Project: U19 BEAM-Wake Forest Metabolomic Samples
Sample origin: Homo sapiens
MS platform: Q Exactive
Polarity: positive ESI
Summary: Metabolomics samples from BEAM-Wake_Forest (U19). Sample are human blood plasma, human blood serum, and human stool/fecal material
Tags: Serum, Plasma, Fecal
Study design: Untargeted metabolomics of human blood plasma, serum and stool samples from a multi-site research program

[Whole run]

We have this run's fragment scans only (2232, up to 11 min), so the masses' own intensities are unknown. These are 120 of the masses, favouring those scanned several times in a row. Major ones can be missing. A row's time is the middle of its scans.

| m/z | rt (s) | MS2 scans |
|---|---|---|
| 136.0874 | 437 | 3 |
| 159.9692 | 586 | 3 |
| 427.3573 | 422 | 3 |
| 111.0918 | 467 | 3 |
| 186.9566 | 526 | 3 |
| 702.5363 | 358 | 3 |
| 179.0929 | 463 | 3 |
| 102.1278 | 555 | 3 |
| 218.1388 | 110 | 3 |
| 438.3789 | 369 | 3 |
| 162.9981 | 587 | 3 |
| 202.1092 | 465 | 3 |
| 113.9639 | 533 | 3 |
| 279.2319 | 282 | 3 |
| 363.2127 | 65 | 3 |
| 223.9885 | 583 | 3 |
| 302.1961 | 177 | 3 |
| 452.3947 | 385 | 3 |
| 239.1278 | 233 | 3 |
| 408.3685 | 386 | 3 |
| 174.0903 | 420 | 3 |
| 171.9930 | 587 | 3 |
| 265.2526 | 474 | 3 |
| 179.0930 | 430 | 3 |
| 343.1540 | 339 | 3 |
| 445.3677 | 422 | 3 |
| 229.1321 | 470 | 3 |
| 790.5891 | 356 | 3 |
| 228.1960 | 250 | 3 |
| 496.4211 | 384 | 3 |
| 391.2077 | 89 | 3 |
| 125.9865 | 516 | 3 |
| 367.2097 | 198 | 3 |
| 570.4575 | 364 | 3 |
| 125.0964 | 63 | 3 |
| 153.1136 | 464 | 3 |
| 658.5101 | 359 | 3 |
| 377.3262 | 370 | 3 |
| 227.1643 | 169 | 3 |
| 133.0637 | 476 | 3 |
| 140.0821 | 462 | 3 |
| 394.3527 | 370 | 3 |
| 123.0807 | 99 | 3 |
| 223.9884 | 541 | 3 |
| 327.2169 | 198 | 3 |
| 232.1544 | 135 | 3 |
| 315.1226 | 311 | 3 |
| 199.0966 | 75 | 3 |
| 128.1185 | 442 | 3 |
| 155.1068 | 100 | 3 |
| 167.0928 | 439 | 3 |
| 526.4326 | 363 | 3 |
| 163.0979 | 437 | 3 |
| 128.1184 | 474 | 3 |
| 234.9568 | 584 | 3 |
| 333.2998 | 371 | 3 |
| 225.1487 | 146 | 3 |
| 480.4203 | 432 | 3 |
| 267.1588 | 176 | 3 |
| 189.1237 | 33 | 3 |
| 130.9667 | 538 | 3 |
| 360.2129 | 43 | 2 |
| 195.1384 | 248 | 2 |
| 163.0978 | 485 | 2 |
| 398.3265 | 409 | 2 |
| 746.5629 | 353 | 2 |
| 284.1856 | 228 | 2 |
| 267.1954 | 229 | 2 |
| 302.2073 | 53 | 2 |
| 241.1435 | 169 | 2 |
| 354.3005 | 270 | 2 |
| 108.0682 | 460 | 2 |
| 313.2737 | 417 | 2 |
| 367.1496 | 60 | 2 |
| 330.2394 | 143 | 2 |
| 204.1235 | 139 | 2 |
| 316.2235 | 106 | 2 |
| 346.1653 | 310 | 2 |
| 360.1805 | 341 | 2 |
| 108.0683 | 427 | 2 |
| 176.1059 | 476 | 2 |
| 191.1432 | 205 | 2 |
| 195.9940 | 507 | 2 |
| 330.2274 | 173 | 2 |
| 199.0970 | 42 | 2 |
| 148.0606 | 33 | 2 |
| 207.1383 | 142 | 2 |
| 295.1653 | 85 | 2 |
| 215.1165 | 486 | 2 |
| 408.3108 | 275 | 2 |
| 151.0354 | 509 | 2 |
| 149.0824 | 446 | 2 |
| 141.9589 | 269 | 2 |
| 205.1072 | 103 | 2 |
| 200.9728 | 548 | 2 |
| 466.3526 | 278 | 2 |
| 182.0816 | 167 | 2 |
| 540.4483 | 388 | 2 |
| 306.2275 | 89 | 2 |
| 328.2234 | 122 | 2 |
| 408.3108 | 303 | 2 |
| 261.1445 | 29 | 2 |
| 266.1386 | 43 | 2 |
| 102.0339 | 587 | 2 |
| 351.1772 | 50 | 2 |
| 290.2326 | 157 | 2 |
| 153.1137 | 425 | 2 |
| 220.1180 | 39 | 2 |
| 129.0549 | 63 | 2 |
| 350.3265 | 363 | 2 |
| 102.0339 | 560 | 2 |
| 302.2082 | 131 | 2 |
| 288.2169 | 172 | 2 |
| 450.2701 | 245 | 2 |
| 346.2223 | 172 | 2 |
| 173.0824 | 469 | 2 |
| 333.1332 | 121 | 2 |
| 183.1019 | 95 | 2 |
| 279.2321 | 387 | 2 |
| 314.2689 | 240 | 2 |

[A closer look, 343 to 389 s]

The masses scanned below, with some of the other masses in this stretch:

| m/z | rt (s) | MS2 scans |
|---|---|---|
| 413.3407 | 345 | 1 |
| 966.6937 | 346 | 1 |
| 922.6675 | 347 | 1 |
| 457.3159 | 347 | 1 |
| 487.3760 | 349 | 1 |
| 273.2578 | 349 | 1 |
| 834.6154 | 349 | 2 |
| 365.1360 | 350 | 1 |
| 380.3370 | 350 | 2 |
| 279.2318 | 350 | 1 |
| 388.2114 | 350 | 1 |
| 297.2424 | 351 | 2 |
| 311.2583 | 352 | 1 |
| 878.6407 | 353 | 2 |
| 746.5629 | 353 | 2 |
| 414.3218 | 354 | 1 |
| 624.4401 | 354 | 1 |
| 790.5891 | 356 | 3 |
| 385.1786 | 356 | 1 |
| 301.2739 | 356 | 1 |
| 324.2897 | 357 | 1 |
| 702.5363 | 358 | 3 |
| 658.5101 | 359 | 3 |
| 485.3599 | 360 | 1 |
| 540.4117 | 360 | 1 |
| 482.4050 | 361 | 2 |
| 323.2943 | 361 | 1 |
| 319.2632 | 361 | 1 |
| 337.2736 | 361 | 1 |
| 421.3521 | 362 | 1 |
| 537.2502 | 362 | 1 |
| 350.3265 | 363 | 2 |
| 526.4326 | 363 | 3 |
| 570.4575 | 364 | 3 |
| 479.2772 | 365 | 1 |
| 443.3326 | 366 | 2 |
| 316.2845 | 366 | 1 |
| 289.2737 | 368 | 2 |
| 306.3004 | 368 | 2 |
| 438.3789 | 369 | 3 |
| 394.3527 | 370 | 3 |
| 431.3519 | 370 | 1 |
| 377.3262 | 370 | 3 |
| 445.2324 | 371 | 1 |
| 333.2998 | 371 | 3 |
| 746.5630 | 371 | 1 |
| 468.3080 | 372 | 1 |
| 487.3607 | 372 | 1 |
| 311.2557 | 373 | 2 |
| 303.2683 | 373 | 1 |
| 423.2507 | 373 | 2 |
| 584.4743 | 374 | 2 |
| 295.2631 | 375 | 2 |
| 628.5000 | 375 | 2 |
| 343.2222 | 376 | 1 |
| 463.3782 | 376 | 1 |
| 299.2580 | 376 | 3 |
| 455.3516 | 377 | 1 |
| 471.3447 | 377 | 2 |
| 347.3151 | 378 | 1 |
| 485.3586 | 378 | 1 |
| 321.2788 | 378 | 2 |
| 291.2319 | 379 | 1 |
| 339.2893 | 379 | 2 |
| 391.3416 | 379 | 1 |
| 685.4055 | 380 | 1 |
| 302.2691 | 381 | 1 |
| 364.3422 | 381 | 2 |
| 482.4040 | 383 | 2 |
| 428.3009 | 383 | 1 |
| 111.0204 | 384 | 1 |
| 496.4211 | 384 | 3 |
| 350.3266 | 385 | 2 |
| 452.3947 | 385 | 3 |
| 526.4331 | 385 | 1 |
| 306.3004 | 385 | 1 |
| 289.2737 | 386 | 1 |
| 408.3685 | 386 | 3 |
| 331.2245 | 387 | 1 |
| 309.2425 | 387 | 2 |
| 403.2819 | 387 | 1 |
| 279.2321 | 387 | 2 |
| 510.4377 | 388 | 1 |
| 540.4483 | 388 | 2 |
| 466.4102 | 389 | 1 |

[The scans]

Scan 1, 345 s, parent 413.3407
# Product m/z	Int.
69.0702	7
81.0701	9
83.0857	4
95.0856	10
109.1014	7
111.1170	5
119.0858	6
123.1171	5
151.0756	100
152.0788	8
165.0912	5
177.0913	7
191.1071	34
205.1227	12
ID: [M+H]+ of C28H44O2; a weak lead is CC(C)=CCCC(C)CCCC(C)=CCCC1(C)CCc2cc(O)c(C)c(C)c2O1 or something close to it. (p = 0.51).
Fragment ions:
  205.1227: C13H17O2+
  191.1071: C12H15O2+
  177.0913: C11H13O2+
  165.0912: C10H13O2+
  151.0756: C9H11O2+
  123.1171: C9H15+
  119.0858: C9H11+
  111.1170: C8H15+
  109.1014: C8H13+
  95.0856: C7H11+
  83.0857: C6H11+
  81.0701: C6H9+
  69.0702: C5H9+
Candidates for C28H44O2 [M+H]+, with the chance of each:
  CC(C)=CCCC(C)CCCC(C)=CCCC1(C)CCc2cc(O)c(C)c(C)c2O1, p=0.26
  CC(=CCCC1(C)CCc2c(C)c(O)cc(C)c2O1)CCC=C(C)CCCC(C)C, p=0.18
  C=CC(C(C)CCC=C(C)CCCC(C)C)C1(C)CCc2c(C)c(O)cc(C)c2O1, p=0.04
  other, p=0.52

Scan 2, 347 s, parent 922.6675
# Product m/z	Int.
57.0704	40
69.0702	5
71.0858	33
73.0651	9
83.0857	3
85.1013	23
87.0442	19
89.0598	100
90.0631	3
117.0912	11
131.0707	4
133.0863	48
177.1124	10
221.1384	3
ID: [M+NH4]+ of C45H92O17; a weak lead is CCCCCCCCCCCCCOCCOCCOCCOCCOCCOCCOCCOCCOCCOCCOCCOCCOCCOCCOCCOCCO or something close to it. (p = 0.51).
Fragment ions:
  177.1124: C8H17O4+
  133.0863: C6H13O3+
  117.0912: C6H13O2+
  89.0598: C4H9O2+
  87.0442: C4H7O2+
  85.1013: C6H13+
  73.0651: C4H9O+
  71.0858: C5H11+
  69.0702: C5H9+
  57.0704: C4H9+
Candidates for C45H92O17 [M+NH4]+, with the chance of each:
  CCCCCCCCCCCCCOCCOCCOCCOCCOCCOCCOCCOCCOCCOCCOCCOCCOCCOCCOCCOCCO, p=0.33
  CC(C)CCCCCCCCCCOCCOCCOCCOCCOCCOCCOCCOCCOCCOCCOCCOCCOCCOCCOCCOCCO, p=0.09
  other, p=0.58

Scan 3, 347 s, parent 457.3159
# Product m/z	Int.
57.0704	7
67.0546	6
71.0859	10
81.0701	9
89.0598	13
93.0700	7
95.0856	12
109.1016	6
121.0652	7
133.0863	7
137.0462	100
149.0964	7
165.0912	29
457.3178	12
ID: Small ions: 165.0912 C10H13O2+, 149.0964 C10H13O+, 137.0462 C5H5N4O+, 133.0863 C6H13O3+, 121.0652 C8H9O+, 109.1016 C8H13+, 95.0856 C7H11+, 93.0700 C7H9+, 89.0598 C4H9O2+, 81.0701 C6H9+, 71.0859 C5H11+, 67.0546 C5H7+, 57.0704 C4H9+.

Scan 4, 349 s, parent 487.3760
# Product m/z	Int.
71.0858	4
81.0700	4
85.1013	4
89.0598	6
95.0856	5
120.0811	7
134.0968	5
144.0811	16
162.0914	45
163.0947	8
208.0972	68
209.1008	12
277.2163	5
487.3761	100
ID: Small ions: 144.0811 C10H10N+, 134.0968 C9H12N+, 120.0811 C8H10N+, 95.0856 C7H11+, 89.0598 C4H9O2+, 85.1013 C6H13+, 81.0700 C6H9+, 71.0858 C5H11+.

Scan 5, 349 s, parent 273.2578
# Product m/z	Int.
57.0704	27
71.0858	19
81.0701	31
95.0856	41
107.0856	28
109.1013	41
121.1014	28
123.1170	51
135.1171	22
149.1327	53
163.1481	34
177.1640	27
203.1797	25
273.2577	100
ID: Composition C20H33+; not identified further. (p = 1.00).
Fragment ions:
  273.2577: C20H33+ precursor
  203.1797: C15H23+ (loss of C5H10)
  177.1640: C13H21+ (loss of C7H12)
  163.1481: C12H19+
  149.1327: C11H17+
  135.1171: C10H15+
  123.1170: C9H15+
  121.1014: C9H13+
  109.1013: C8H13+
  107.0856: C8H11+
  95.0856: C7H11+
  81.0701: C6H9+
  71.0858: C5H11+
  57.0704: C4H9+

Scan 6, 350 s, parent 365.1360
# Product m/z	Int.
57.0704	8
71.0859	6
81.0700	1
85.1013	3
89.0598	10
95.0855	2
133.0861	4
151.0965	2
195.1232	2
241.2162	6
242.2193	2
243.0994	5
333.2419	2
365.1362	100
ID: C20H22NaO5+; most likely C20H22O5 as [M+Na]+. No structure assigned. A better scan would help confirm this. (p = 0.80).
Fragment ions:
  365.1362: C20H22NaO5+ precursor
  243.0994: C13H16NaO3+
  151.0965: C6H15O4+
  95.0855: C7H11+
  85.1013: C6H13+
  81.0700: C6H9+
  71.0859: C5H11+
  57.0704: C4H9+
Candidates for C20H22O5 [M+Na]+, with the chance of each:
  3-(3-benzoyloxypropoxy)propyl benzoate, O=C(OCCCOCCCOC(=O)c1ccccc1)c1ccccc1, p=0.33
  other, p=0.67

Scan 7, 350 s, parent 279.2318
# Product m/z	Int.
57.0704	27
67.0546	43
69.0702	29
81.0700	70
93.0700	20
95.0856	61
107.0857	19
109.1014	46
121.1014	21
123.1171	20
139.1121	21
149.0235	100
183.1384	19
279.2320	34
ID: Composition C18H31O2+; not identified further. (p = 1.00).
Fragment ions:
  279.2320: C18H31O2+ precursor
  183.1384: C11H19O2+ (loss of C7H12)
  139.1121: C9H15O+
  123.1171: C9H15+
  121.1014: C9H13+
  109.1014: C8H13+
  107.0857: C8H11+
  95.0856: C7H11+
  93.0700: C7H9+
  81.0700: C6H9+
  69.0702: C5H9+
  67.0546: C5H7+
  57.0704: C4H9+

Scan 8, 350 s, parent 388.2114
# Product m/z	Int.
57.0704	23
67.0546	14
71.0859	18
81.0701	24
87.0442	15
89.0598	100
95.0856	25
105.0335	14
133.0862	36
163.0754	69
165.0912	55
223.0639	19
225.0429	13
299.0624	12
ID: Tentative composition C22H30NO5+. (p = 0.70).
Fragment ions:
  165.0912: C10H13O2+
  163.0754: C10H11O2+
  105.0335: C7H5O+
  95.0856: C7H11+
  87.0442: C4H7O2+
  81.0701: C6H9+
  71.0859: C5H11+
  67.0546: C5H7+
  57.0704: C4H9+

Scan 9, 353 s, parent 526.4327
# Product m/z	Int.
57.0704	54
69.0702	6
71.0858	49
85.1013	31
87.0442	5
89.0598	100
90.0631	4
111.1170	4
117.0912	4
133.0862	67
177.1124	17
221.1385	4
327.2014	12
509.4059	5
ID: [M+NH4]+ of C27H56O8; a weak lead is CCCCCCCCCCCCCOCCOCCOCCOCCOCCOCCOCCO or something close to it. (p = 0.69).
Fragment ions:
  509.4059: C27H57O8+ (loss of NH3)
  327.2014: C14H31O8+
  117.0912: C6H13O2+
  111.1170: C8H15+
  87.0442: C4H7O2+
  85.1013: C6H13+
  71.0858: C5H11+
  69.0702: C5H9+
  57.0704: C4H9+

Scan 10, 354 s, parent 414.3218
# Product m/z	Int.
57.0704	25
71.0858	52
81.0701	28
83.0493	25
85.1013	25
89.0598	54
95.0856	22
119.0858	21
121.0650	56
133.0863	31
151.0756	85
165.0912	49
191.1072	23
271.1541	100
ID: C23H44NO5+; most likely C23H40O5 as [M+NH4]+. No structure assigned. A better scan would help confirm this. (p = 0.80).
Fragment ions:
  271.1541: C14H23O5+
  191.1072: C12H15O2+
  165.0912: C10H13O2+
  151.0756: C9H11O2+
  121.0650: C8H9O+
  119.0858: C9H11+
  95.0856: C7H11+
  85.1013: C6H13+
  83.0493: C5H7O+
  81.0701: C6H9+
  71.0858: C5H11+
  57.0704: C4H9+

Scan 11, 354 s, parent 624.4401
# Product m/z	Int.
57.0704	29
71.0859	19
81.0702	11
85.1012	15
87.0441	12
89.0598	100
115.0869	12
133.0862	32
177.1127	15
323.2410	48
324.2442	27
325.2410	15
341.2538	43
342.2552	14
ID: Small ions: 133.0862 C6H13O3+, 115.0869 C5H11N2O+, 89.0598 C4H9O2+, 87.0441 C4H7O2+, 85.1012 C6H13+, 81.0702 C6H9+, 71.0859 C5H11+, 57.0704 C4H9+. Often a marker: 133.0862 (polyethylene glycol unit), 89.0598 (polyethylene glycol unit); isomers are possible.

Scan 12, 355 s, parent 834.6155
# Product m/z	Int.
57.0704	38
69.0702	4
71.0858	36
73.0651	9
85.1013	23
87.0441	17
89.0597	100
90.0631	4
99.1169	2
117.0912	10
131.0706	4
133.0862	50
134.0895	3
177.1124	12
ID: C41H88NO15+; most likely C41H84O15 as [M+NH4]+. No structure assigned. (p = 0.83). Class: Organooxygen compounds.
Fragment ions:
  177.1124: C8H17O4+
  133.0862: C6H13O3+
  131.0706: C6H11O3+
  117.0912: C6H13O2+
  89.0597: C4H9O2+
  87.0441: C4H7O2+
  85.1013: C6H13+
  73.0651: C4H9O+
  71.0858: C5H11+
  57.0704: C4H9+
Candidates for C41H84O15 [M+NH4]+, with the chance of each:
  CCCCCCCCCCCCCOCCOCCOCCOCCOCCOCCOCCOCCOCCOCCOCCOCCOCCOCCO, p=0.28
  CC(C)CCCCCCCCCCOCCOCCOCCOCCOCCOCCOCCOCCOCCOCCOCCOCCOCCOCCO, p=0.06
  other, p=0.66

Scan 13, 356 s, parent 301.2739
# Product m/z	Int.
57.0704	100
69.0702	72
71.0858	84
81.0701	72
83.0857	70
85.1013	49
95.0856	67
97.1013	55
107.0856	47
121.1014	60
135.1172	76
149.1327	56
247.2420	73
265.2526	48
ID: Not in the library, but it fragments like 16-hydroxypalmitic acid (O=C(O)CCCCCCCCCCCCCCCO) offset by +28.0313 = +C2H4. Likely C18H36O3, observed as [M+H]+. Reads as C2H4 more (chain two carbons longer, or two methyls).
Fragment ions:
  265.2526: C18H33O+ (loss of 2 H2O)
  247.2420: C18H31+ (loss of 3 H2O)
  149.1327: C11H17+
  135.1172: C10H15+
  121.1014: C9H13+
  107.0856: C8H11+
  97.1013: C7H13+
  95.0856: C7H11+
  85.1013: C6H13+
  83.0857: C6H11+
  81.0701: C6H9+
  71.0858: C5H11+
  69.0702: C5H9+
  57.0704: C4H9+

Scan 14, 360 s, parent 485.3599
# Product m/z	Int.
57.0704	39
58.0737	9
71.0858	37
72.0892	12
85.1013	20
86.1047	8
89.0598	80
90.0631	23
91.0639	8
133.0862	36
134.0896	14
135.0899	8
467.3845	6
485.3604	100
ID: C29H50NaO4+; most likely C29H50O4 as [M+Na]+. No structure assigned. This ion alone may not settle the call. (p = 0.91).
Fragment ions:
  485.3604: C29H50NaO4+ precursor
  85.1013: C6H13+
  71.0858: C5H11+
  57.0704: C4H9+

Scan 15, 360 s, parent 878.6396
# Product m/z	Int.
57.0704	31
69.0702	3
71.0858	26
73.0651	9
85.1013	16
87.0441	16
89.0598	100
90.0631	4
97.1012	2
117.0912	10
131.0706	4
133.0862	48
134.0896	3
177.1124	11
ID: [M+NH4]+ of C43H88O16; a weak lead is CCCCCCCCCCCCCOCCOCCOCCOCCOCCOCCOCCOCCOCCOCCOCCOCCOCCOCCOCCO or something close to it. (p = 0.51).
Fragment ions:
  177.1124: C8H17O4+
  133.0862: C6H13O3+
  117.0912: C6H13O2+
  89.0598: C4H9O2+
  87.0441: C4H7O2+
  85.1013: C6H13+
  73.0651: C4H9O+
  71.0858: C5H11+
  57.0704: C4H9+
Candidates for C43H88O16 [M+NH4]+, with the chance of each:
  CCCCCCCCCCCCCOCCOCCOCCOCCOCCOCCOCCOCCOCCOCCOCCOCCOCCOCCOCCO, p=0.28
  CC(C)CCCCCCCCCCOCCOCCOCCOCCOCCOCCOCCOCCOCCOCCOCCOCCOCCOCCOCCO, p=0.07
  other, p=0.65

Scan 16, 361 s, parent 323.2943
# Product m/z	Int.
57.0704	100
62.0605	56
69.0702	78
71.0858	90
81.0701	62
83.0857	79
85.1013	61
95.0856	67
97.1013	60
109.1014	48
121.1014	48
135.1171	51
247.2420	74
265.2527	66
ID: Composition C21H39O2+; not identified further. (p = 1.00).
Fragment ions:
  265.2527: C18H33O+ (loss of C3H6O)
  247.2420: C18H31+ (loss of C3H8O2)
  135.1171: C10H15+
  121.1014: C9H13+
  109.1014: C8H13+
  97.1013: C7H13+
  95.0856: C7H11+
  85.1013: C6H13+
  83.0857: C6H11+
  81.0701: C6H9+
  71.0858: C5H11+
  69.0702: C5H9+
  57.0704: C4H9+

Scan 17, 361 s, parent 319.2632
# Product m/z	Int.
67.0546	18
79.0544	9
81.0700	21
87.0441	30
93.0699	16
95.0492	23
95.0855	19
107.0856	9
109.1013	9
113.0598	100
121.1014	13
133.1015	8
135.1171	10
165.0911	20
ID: Composition C21H35O2+; not identified further. (p = 1.00).
Fragment ions:
  165.0911: C10H13O2+
  135.1171: C10H15+
  133.1015: C10H13+
  121.1014: C9H13+
  113.0598: C6H9O2+
  109.1013: C8H13+
  107.0856: C8H11+
  95.0855: C7H11+
  95.0492: C6H7O+
  93.0699: C7H9+
  87.0441: C4H7O2+
  81.0700: C6H9+
  79.0544: C6H7+
  67.0546: C5H7+

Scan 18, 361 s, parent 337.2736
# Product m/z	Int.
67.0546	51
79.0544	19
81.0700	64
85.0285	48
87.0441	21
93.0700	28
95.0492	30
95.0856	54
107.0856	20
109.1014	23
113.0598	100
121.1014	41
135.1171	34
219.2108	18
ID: Composition C21H37O3+; not identified further. This ion alone may not settle the call. (p = 0.98).
Fragment ions:
  219.2108: C16H27+
  135.1171: C10H15+
  121.1014: C9H13+
  113.0598: C6H9O2+
  109.1014: C8H13+
  107.0856: C8H11+
  95.0856: C7H11+
  95.0492: C6H7O+
  93.0700: C7H9+
  87.0441: C4H7O2+
  85.0285: C4H5O2+
  81.0700: C6H9+
  79.0544: C6H7+
  67.0546: C5H7+

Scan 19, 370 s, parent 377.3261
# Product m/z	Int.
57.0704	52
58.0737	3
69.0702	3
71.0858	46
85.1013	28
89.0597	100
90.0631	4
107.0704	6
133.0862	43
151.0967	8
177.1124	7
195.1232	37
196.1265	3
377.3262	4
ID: [M+H]+ of C21H44O5; a weak lead is 2-[2-[2-(2-tridecoxyethoxy)ethoxy]ethoxy]ethanol, CCCCCCCCCCCCCOCCOCCOCCOCCO or something close to it. (p = 0.58).
Fragment ions:
  377.3262: C21H45O5+ precursor
  195.1232: C8H19O5+
  151.0967: C6H15O4+
  107.0704: C4H11O3+
  85.1013: C6H13+
  71.0858: C5H11+
  57.0704: C4H9+

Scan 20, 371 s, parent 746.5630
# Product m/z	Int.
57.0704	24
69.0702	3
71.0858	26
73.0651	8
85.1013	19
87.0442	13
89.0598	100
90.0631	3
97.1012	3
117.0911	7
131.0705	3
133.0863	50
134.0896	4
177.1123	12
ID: C37H80NO13+; most likely C37H76O13 as [M+NH4]+. No structure assigned. (p = 0.98).
Fragment ions:
  177.1123: C8H17O4+
  133.0863: C6H13O3+
  117.0911: C6H13O2+
  89.0598: C4H9O2+
  87.0442: C4H7O2+
  85.1013: C6H13+
  73.0651: C4H9O+
  71.0858: C5H11+
  57.0704: C4H9+

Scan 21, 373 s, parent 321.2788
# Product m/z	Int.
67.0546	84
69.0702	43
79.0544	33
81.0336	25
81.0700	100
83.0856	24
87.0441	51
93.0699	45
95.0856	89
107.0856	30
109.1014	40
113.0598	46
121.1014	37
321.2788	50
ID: Composition C21H37O2+; not identified further. (p = 1.00).
Fragment ions:
  321.2788: C21H37O2+ precursor
  121.1014: C9H13+
  113.0598: C6H9O2+
  109.1014: C8H13+
  107.0856: C8H11+
  95.0856: C7H11+
  93.0699: C7H9+
  87.0441: C4H7O2+
  83.0856: C6H11+
  81.0700: C6H9+
  81.0336: C5H5O+
  79.0544: C6H7+
  69.0702: C5H9+
  67.0546: C5H7+

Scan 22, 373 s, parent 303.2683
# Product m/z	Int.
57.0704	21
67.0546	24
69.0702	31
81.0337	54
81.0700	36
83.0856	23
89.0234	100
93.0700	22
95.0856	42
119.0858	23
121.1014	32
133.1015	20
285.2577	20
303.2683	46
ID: Composition C21H35O+; not identified further. (p = 1.00).
Fragment ions:
  303.2683: C21H35O+ precursor
  285.2577: C21H33+ (loss of H2O)
  133.1015: C10H13+
  121.1014: C9H13+
  119.0858: C9H11+
  95.0856: C7H11+
  93.0700: C7H9+
  83.0856: C6H11+
  81.0700: C6H9+
  81.0337: C5H5O+
  69.0702: C5H9+
  67.0546: C5H7+
  57.0704: C4H9+

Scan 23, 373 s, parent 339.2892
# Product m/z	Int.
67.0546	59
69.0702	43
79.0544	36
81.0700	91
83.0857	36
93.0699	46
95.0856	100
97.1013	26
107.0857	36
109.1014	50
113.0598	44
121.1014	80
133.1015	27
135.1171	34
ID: Composition C21H39O3+; not identified further. (p = 1.00).
Fragment ions:
  135.1171: C10H15+
  133.1015: C10H13+
  121.1014: C9H13+
  113.0598: C6H9O2+
  109.1014: C8H13+
  107.0857: C8H11+
  97.1013: C7H13+
  95.0856: C7H11+
  93.0699: C7H9+
  83.0857: C6H11+
  81.0700: C6H9+
  79.0544: C6H7+
  69.0702: C5H9+
  67.0546: C5H7+

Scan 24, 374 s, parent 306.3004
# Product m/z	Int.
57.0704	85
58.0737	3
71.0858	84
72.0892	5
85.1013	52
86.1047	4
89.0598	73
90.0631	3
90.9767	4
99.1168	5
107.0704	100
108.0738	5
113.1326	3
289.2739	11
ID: C17H40NO3+; most likely C17H36O3 as [M+NH4]+. No structure assigned. (p = 0.98).
Fragment ions:
  289.2739: C17H37O3+ (loss of NH3)
  107.0704: C4H11O3+
  99.1168: C7H15+
  85.1013: C6H13+
  71.0858: C5H11+
  57.0704: C4H9+
Candidates for C17H36O3 [M+NH4]+, with the chance of each:
  2-(2-tridecoxyethoxy)ethanol, CCCCCCCCCCCCCOCCOCCO, p=0.17
  other, p=0.83

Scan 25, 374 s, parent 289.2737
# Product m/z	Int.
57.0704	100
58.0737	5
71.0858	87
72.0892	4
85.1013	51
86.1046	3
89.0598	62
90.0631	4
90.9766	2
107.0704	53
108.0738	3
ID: Comes out with scan 24, and the two masses fit one molecule, C17H36O3, as [M+NH4]+ there and [M+H]+ here. That would make the ion C17H37O3+.
Fragment ions:
  107.0704: C4H11O3+
  85.1013: C6H13+
  71.0858: C5H11+
  57.0704: C4H9+
Candidates for C17H36O3 [M+H]+, with the chance of each:
  2-(2-tridecoxyethoxy)ethanol, CCCCCCCCCCCCCOCCOCCO, p=0.27
  other, p=0.73

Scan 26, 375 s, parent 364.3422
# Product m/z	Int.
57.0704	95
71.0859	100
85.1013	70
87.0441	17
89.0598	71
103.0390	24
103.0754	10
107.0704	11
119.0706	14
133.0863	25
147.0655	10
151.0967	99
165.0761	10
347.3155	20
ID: C20H46NO4+; most likely C20H42O4 as [M+NH4]+. No structure assigned. (p = 0.99).
Fragment ions:
  347.3155: C20H43O4+ (loss of NH3)
  151.0967: C6H15O4+
  119.0706: C5H11O3+
  107.0704: C4H11O3+
  103.0754: C5H11O2+
  103.0390: C4H7O3+
  87.0441: C4H7O2+
  85.1013: C6H13+
  71.0859: C5H11+
  57.0704: C4H9+
Candidates for C20H42O4 [M+NH4]+, with the chance of each:
  2-[2-(2-tetradecoxyethoxy)ethoxy]ethanol, CCCCCCCCCCCCCCOCCOCCOCCO, p=0.44
  other, p=0.56

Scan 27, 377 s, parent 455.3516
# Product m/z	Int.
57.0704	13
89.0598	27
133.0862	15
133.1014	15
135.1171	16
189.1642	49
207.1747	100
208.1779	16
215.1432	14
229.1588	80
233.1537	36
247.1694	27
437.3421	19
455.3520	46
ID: Composition C30H47O3+; not identified further. (p = 1.00).
Fragment ions:
  455.3520: C30H47O3+ precursor
  437.3421: C30H45O2+ (loss of H2O)
  247.1694: C16H23O2+
  233.1537: C15H21O2+
  229.1588: C16H21O+
  215.1432: C15H19O+
  207.1747: C14H23O+
  189.1642: C14H21+
  135.1171: C10H15+
  133.1014: C10H13+
  57.0704: C4H9+

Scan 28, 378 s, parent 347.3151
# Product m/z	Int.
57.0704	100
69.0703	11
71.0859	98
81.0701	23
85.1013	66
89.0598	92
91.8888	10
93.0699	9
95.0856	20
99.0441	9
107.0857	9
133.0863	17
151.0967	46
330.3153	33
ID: Appears at about the same time as scan 26, and together they fit one molecule, C20H42O4, as [M+NH4]+ there and [M+H]+ here. [M+H]+ of C20H42O4; a weak lead is 2-[2-(2-tetradecoxyethoxy)ethoxy]ethanol, CCCCCCCCCCCCCCOCCOCCOCCO or something close to it. (p = 0.67). Class: Organooxygen compounds.
Fragment ions:
  151.0967: C6H15O4+
  107.0857: C8H11+
  99.0441: C5H7O2+
  95.0856: C7H11+
  93.0699: C7H9+
  85.1013: C6H13+
  81.0701: C6H9+
  71.0859: C5H11+
  69.0703: C5H9+
  57.0704: C4H9+

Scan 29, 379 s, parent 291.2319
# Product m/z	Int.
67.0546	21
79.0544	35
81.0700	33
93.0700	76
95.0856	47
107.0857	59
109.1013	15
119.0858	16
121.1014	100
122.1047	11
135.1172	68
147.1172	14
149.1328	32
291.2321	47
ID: Composition C19H31O2+; not identified further. (p = 1.00). Class: Fatty Acyls.
Fragment ions:
  291.2321: C19H31O2+ precursor
  149.1328: C11H17+
  147.1172: C11H15+
  135.1172: C10H15+
  121.1014: C9H13+
  119.0858: C9H11+
  109.1013: C8H13+
  107.0857: C8H11+
  95.0856: C7H11+
  93.0700: C7H9+
  81.0700: C6H9+
  79.0544: C6H7+
  67.0546: C5H7+

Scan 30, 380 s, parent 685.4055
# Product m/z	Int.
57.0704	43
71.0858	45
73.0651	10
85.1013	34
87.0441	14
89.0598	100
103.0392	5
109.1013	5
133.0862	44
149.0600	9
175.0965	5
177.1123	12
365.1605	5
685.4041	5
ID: Composition C34H63NaO10P+; not identified further. This ion alone may not settle the call. (p = 0.91).
Fragment ions:
  685.4041: C34H63NaO10P+ precursor
  365.1605: C19H25O7+
  175.0965: C8H15O4+
  149.0600: C9H9O2+
  109.1013: C8H13+
  103.0392: C4H7O3+
  87.0441: C4H7O2+
  85.1013: C6H13+
  73.0651: C4H9O+
  71.0858: C5H11+
  57.0704: C4H9+

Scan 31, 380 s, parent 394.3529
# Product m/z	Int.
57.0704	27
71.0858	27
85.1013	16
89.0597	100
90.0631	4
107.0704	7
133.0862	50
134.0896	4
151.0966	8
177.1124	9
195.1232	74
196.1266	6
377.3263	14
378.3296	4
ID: Comes out with scan 19, and together they fit one molecule, C21H44O5, as [M+H]+ there and [M+NH4]+ here. That would make the ion C21H48NO5+.
Fragment ions:
  377.3263: C21H45O5+ (loss of NH3)
  195.1232: C8H19O5+
  151.0966: C6H15O4+
  107.0704: C4H11O3+
  85.1013: C6H13+
  71.0858: C5H11+
  57.0704: C4H9+

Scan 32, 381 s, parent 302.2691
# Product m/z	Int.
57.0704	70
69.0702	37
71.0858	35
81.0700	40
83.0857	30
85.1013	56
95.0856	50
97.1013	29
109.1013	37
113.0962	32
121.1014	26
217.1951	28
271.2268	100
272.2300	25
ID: Composition C17H36NO3+; not identified further. (p = 1.00).
Fragment ions:
  271.2268: C16H31O3+ (loss of CH5N)
  217.1951: C16H25+
  121.1014: C9H13+
  113.0962: C7H13O+
  109.1013: C8H13+
  97.1013: C7H13+
  95.0856: C7H11+
  85.1013: C6H13+
  83.0857: C6H11+
  81.0700: C6H9+
  71.0858: C5H11+
  69.0702: C5H9+
  57.0704: C4H9+

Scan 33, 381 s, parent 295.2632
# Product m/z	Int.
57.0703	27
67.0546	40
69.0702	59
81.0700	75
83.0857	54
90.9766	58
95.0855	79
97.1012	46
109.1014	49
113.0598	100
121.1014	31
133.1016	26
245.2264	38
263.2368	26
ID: Composition C19H35O2+; not identified further. (p = 1.00).
Fragment ions:
  263.2368: C18H31O+ (loss of CH4O)
  245.2264: C18H29+
  133.1016: C10H13+
  121.1014: C9H13+
  113.0598: C6H9O2+
  109.1014: C8H13+
  97.1012: C7H13+
  95.0855: C7H11+
  83.0857: C6H11+
  81.0700: C6H9+
  69.0702: C5H9+
  67.0546: C5H7+
  57.0703: C4H9+

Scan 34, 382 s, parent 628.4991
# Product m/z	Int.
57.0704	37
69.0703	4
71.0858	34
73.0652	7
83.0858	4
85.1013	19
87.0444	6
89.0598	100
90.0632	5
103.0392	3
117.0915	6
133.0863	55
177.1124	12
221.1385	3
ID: Level 3: related to the [M+NH4]+ ion of Polidocanol, CCCCCCCCCCCCOCCOCCOCCOCCOCCOCCOCCOCCOCCO, with +C2H4 (+28.0313 Da). So [M+NH4]+ of C32H66O10. Probably C2H4 more (chain two carbons longer, or two methyls); the site is not known. The formula is firmer than the structure.
Fragment ions:
  221.1385: C10H21O5+
  177.1124: C8H17O4+
  133.0863: C6H13O3+
  117.0915: C6H13O2+
  89.0598: C4H9O2+
  87.0444: C4H7O2+
  85.1013: C6H13+
  83.0858: C6H11+
  73.0652: C4H9O+
  71.0858: C5H11+
  69.0703: C5H9+
  57.0704: C4H9+

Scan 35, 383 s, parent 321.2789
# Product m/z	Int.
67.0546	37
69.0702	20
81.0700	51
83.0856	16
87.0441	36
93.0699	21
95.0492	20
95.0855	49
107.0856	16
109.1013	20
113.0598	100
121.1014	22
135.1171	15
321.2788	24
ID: Composition C21H37O2+; not identified further. (p = 1.00).
Fragment ions:
  321.2788: C21H37O2+ precursor
  135.1171: C10H15+
  121.1014: C9H13+
  113.0598: C6H9O2+
  109.1013: C8H13+
  107.0856: C8H11+
  95.0855: C7H11+
  95.0492: C6H7O+
  93.0699: C7H9+
  87.0441: C4H7O2+
  83.0856: C6H11+
  81.0700: C6H9+
  69.0702: C5H9+
  67.0546: C5H7+

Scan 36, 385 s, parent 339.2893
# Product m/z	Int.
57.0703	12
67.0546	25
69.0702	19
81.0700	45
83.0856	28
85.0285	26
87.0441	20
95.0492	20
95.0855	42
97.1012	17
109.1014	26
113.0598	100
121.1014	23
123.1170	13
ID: Composition C21H39O3+; not identified further. (p = 1.00).
Fragment ions:
  123.1170: C9H15+
  121.1014: C9H13+
  113.0598: C6H9O2+
  109.1014: C8H13+
  97.1012: C7H13+
  95.0855: C7H11+
  95.0492: C6H7O+
  87.0441: C4H7O2+
  85.0285: C4H5O2+
  83.0856: C6H11+
  81.0700: C6H9+
  69.0702: C5H9+
  67.0546: C5H7+
  57.0703: C4H9+

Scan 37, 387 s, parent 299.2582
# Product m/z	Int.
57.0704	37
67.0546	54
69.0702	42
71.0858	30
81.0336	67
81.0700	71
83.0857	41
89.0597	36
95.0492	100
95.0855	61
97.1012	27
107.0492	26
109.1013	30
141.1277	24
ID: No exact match. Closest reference: FA 18:2 ([M+H]+ 281.2475), shifted by +18.0106 (+H2O). That gives C18H35O3+. The link is tentative.
Fragment ions:
  141.1277: C9H17O+
  109.1013: C8H13+
  97.1012: C7H13+
  95.0855: C7H11+
  95.0492: C6H7O+
  83.0857: C6H11+
  81.0700: C6H9+
  71.0858: C5H11+
  69.0702: C5H9+
  67.0546: C5H7+
  57.0704: C4H9+

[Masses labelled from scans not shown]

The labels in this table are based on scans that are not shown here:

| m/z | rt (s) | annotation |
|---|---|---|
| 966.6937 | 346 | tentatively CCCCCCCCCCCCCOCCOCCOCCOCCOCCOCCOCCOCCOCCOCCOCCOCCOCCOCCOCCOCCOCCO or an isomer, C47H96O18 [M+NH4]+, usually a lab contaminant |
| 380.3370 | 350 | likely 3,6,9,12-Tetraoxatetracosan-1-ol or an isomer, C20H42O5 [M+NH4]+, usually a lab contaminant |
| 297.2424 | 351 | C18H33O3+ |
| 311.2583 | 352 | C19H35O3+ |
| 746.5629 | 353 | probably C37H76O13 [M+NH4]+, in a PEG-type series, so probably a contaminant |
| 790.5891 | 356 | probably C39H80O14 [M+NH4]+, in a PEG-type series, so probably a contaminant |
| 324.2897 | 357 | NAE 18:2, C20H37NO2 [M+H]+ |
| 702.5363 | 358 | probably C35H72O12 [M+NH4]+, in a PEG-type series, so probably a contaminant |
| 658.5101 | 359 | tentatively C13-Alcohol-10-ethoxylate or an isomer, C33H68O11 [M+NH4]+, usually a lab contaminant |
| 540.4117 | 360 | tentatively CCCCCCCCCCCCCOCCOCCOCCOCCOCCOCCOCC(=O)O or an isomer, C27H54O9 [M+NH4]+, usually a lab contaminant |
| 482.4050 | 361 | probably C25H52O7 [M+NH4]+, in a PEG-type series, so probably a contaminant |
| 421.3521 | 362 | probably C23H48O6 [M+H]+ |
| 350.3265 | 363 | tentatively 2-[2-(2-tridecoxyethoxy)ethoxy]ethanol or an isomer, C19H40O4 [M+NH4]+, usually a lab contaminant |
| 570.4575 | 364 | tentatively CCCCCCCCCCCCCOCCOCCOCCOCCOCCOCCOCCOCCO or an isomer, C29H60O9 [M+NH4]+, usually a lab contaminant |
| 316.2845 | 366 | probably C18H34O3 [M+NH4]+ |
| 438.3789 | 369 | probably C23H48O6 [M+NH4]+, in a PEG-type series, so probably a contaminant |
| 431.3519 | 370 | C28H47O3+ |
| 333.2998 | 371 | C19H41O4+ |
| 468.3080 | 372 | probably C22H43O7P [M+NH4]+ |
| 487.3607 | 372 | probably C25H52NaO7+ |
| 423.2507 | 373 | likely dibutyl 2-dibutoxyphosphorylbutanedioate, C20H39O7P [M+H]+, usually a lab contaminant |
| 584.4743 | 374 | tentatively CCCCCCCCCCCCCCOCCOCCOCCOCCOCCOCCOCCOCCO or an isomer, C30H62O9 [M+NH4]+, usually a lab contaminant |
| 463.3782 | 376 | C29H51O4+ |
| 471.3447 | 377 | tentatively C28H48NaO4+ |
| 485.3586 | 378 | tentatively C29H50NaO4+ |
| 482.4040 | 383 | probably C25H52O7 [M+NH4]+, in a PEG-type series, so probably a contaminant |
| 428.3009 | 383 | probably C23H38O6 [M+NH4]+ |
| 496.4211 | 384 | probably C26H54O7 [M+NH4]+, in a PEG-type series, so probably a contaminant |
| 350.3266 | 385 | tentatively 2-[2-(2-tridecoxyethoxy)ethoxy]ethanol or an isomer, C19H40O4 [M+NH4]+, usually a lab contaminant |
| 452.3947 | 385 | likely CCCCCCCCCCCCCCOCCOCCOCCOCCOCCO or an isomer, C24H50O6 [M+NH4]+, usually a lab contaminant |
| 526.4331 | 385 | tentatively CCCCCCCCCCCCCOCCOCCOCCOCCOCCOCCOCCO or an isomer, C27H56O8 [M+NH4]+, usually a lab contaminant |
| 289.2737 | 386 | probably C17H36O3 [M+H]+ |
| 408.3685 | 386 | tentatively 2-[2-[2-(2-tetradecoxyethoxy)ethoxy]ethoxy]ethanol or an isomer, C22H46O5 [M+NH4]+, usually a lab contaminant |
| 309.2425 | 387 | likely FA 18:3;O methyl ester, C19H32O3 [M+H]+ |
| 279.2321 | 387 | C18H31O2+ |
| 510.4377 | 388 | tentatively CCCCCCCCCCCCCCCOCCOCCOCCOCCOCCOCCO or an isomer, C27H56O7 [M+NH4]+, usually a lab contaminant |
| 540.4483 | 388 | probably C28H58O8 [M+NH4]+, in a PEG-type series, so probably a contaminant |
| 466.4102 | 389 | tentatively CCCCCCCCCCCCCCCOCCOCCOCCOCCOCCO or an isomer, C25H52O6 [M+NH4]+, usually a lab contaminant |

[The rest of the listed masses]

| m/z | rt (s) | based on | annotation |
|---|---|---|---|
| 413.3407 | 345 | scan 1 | tentatively CC(C)=CCCC(C)CCCC(C)=CCCC1(C)CCc2cc(O)c(C)c(C)c2O1 or an isomer, C28H44O2 [M+H]+ |
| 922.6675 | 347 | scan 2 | tentatively CCCCCCCCCCCCCOCCOCCOCCOCCOCCOCCOCCOCCOCCOCCOCCOCCOCCOCCOCCOCCO or an isomer, C45H92O17 [M+NH4]+, usually a lab contaminant |
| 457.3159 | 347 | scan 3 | unlabelled |
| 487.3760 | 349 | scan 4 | unlabelled |
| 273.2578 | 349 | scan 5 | C20H33+ |
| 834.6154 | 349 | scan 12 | probably C41H84O15 [M+NH4]+, in a PEG-type series, so probably a contaminant |
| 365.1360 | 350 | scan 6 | probably C20H22O5 [M+Na]+ |
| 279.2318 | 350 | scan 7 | C18H31O2+ |
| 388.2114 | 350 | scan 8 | tentatively C22H30NO5+ |
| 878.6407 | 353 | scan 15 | tentatively CCCCCCCCCCCCCOCCOCCOCCOCCOCCOCCOCCOCCOCCOCCOCCOCCOCCOCCOCCO or an isomer, C43H88O16 [M+NH4]+, usually a lab contaminant |
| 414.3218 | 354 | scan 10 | probably C23H40O5 [M+NH4]+ |
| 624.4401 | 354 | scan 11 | unlabelled |
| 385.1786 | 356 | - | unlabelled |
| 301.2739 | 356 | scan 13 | probably C18H36O3 [M+H]+ |
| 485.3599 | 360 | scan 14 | probably C29H50O4 [M+Na]+ |
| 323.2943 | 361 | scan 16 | C21H39O2+ |
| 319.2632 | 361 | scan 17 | C21H35O2+ |
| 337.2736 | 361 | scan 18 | probably C21H37O3+ |
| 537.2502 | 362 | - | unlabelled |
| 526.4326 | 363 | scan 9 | tentatively CCCCCCCCCCCCCOCCOCCOCCOCCOCCOCCOCCO or an isomer, C27H56O8 [M+NH4]+, usually a lab contaminant |
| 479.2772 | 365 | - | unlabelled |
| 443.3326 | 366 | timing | probably [M+Na]+ of the molecule that gives 421.3521 (C23H48O6) |
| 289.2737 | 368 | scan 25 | probably C17H36O3 [M+H]+ |
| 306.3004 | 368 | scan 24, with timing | probably [M+NH4]+ of the molecule that gives 289.2737 (C17H36O3) |
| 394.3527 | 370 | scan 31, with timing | probably [M+NH4]+ of the molecule that gives 377.3262 (C21H44O5), usually a lab contaminant |
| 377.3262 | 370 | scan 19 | tentatively 2-[2-[2-(2-tridecoxyethoxy)ethoxy]ethoxy]ethanol or an isomer, C21H44O5 [M+H]+, usually a lab contaminant |
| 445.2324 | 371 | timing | probably [M+Na]+ of the molecule that gives 423.2507 (likely dibutyl 2-dibutoxyphosphorylbutanedioate), usually a lab contaminant |
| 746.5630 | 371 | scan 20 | probably C37H76O13 [M+NH4]+, in a PEG-type series, so probably a contaminant |
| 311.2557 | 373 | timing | probably [M+Na]+ of the molecule that gives 289.2737 (C17H36O3) |
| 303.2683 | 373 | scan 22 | C21H35O+ |
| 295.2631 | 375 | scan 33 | C19H35O2+ |
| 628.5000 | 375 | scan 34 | probably C32H66O10 [M+NH4]+, in a PEG-type series, so probably a contaminant |
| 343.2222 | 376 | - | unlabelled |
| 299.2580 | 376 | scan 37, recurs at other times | C18H35O3+ (perhaps background, or a peak's tail) |
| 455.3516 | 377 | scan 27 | C30H47O3+ |
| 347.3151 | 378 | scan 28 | tentatively 2-[2-(2-tetradecoxyethoxy)ethoxy]ethanol or an isomer, C20H42O4 [M+H]+, usually a lab contaminant |
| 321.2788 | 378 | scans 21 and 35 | C21H37O2+ |
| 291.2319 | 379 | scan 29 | C19H31O2+ |
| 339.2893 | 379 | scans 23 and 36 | C21H39O3+ |
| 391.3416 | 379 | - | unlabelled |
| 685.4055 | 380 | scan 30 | probably C34H63NaO10P+ |
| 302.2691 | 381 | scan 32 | C17H36NO3+ |
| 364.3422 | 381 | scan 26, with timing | probably [M+NH4]+ of the molecule that gives 347.3151 (tentatively 2-[2-(2-tetradecoxyethoxy)ethoxy]ethanol or an isomer), usually a lab contaminant |
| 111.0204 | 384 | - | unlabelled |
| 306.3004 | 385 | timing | probably [M+NH4]+ of the molecule that gives 289.2737 (C17H36O3) |
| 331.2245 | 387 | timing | probably [M+Na]+ of the molecule that gives 309.2425 (likely FA 18:3;O methyl ester) |
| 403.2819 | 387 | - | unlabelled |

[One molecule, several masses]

- At 362 s, 2 masses probably come from one molecule, C23H48O6: 421.3521 [M+H]+ and 443.3326 [M+Na]+.
- At 368 s, 3 masses probably come from one molecule, C17H36O3: 289.2737 [M+H]+, 311.2557 [M+Na]+ and 306.3004 [M+NH4]+.
- At 370 s, 2 masses probably come from one molecule, tentatively 2-[2-[2-(2-tridecoxyethoxy)ethoxy]ethoxy]ethanol or an isomer (C21H44O5), usually a lab contaminant: 377.3262 [M+H]+ and 394.3527 [M+NH4]+.
- At 373 s, 2 masses probably come from one molecule, likely dibutyl 2-dibutoxyphosphorylbutanedioate (C20H39O7P), usually a lab contaminant: 423.2507 [M+H]+ and 445.2324 [M+Na]+.
- At 378 s, 2 masses probably come from one molecule, tentatively 2-[2-(2-tetradecoxyethoxy)ethoxy]ethanol or an isomer (C20H42O4), usually a lab contaminant: 347.3151 [M+H]+ and 364.3422 [M+NH4]+.
- At 386 s, 2 masses probably come from one molecule, C17H36O3: 289.2737 [M+H]+ and 306.3004 [M+NH4]+.
- At 387 s, 2 masses probably come from one molecule, likely FA 18:3;O methyl ester (C19H32O3): 309.2425 [M+H]+ and 331.2245 [M+Na]+.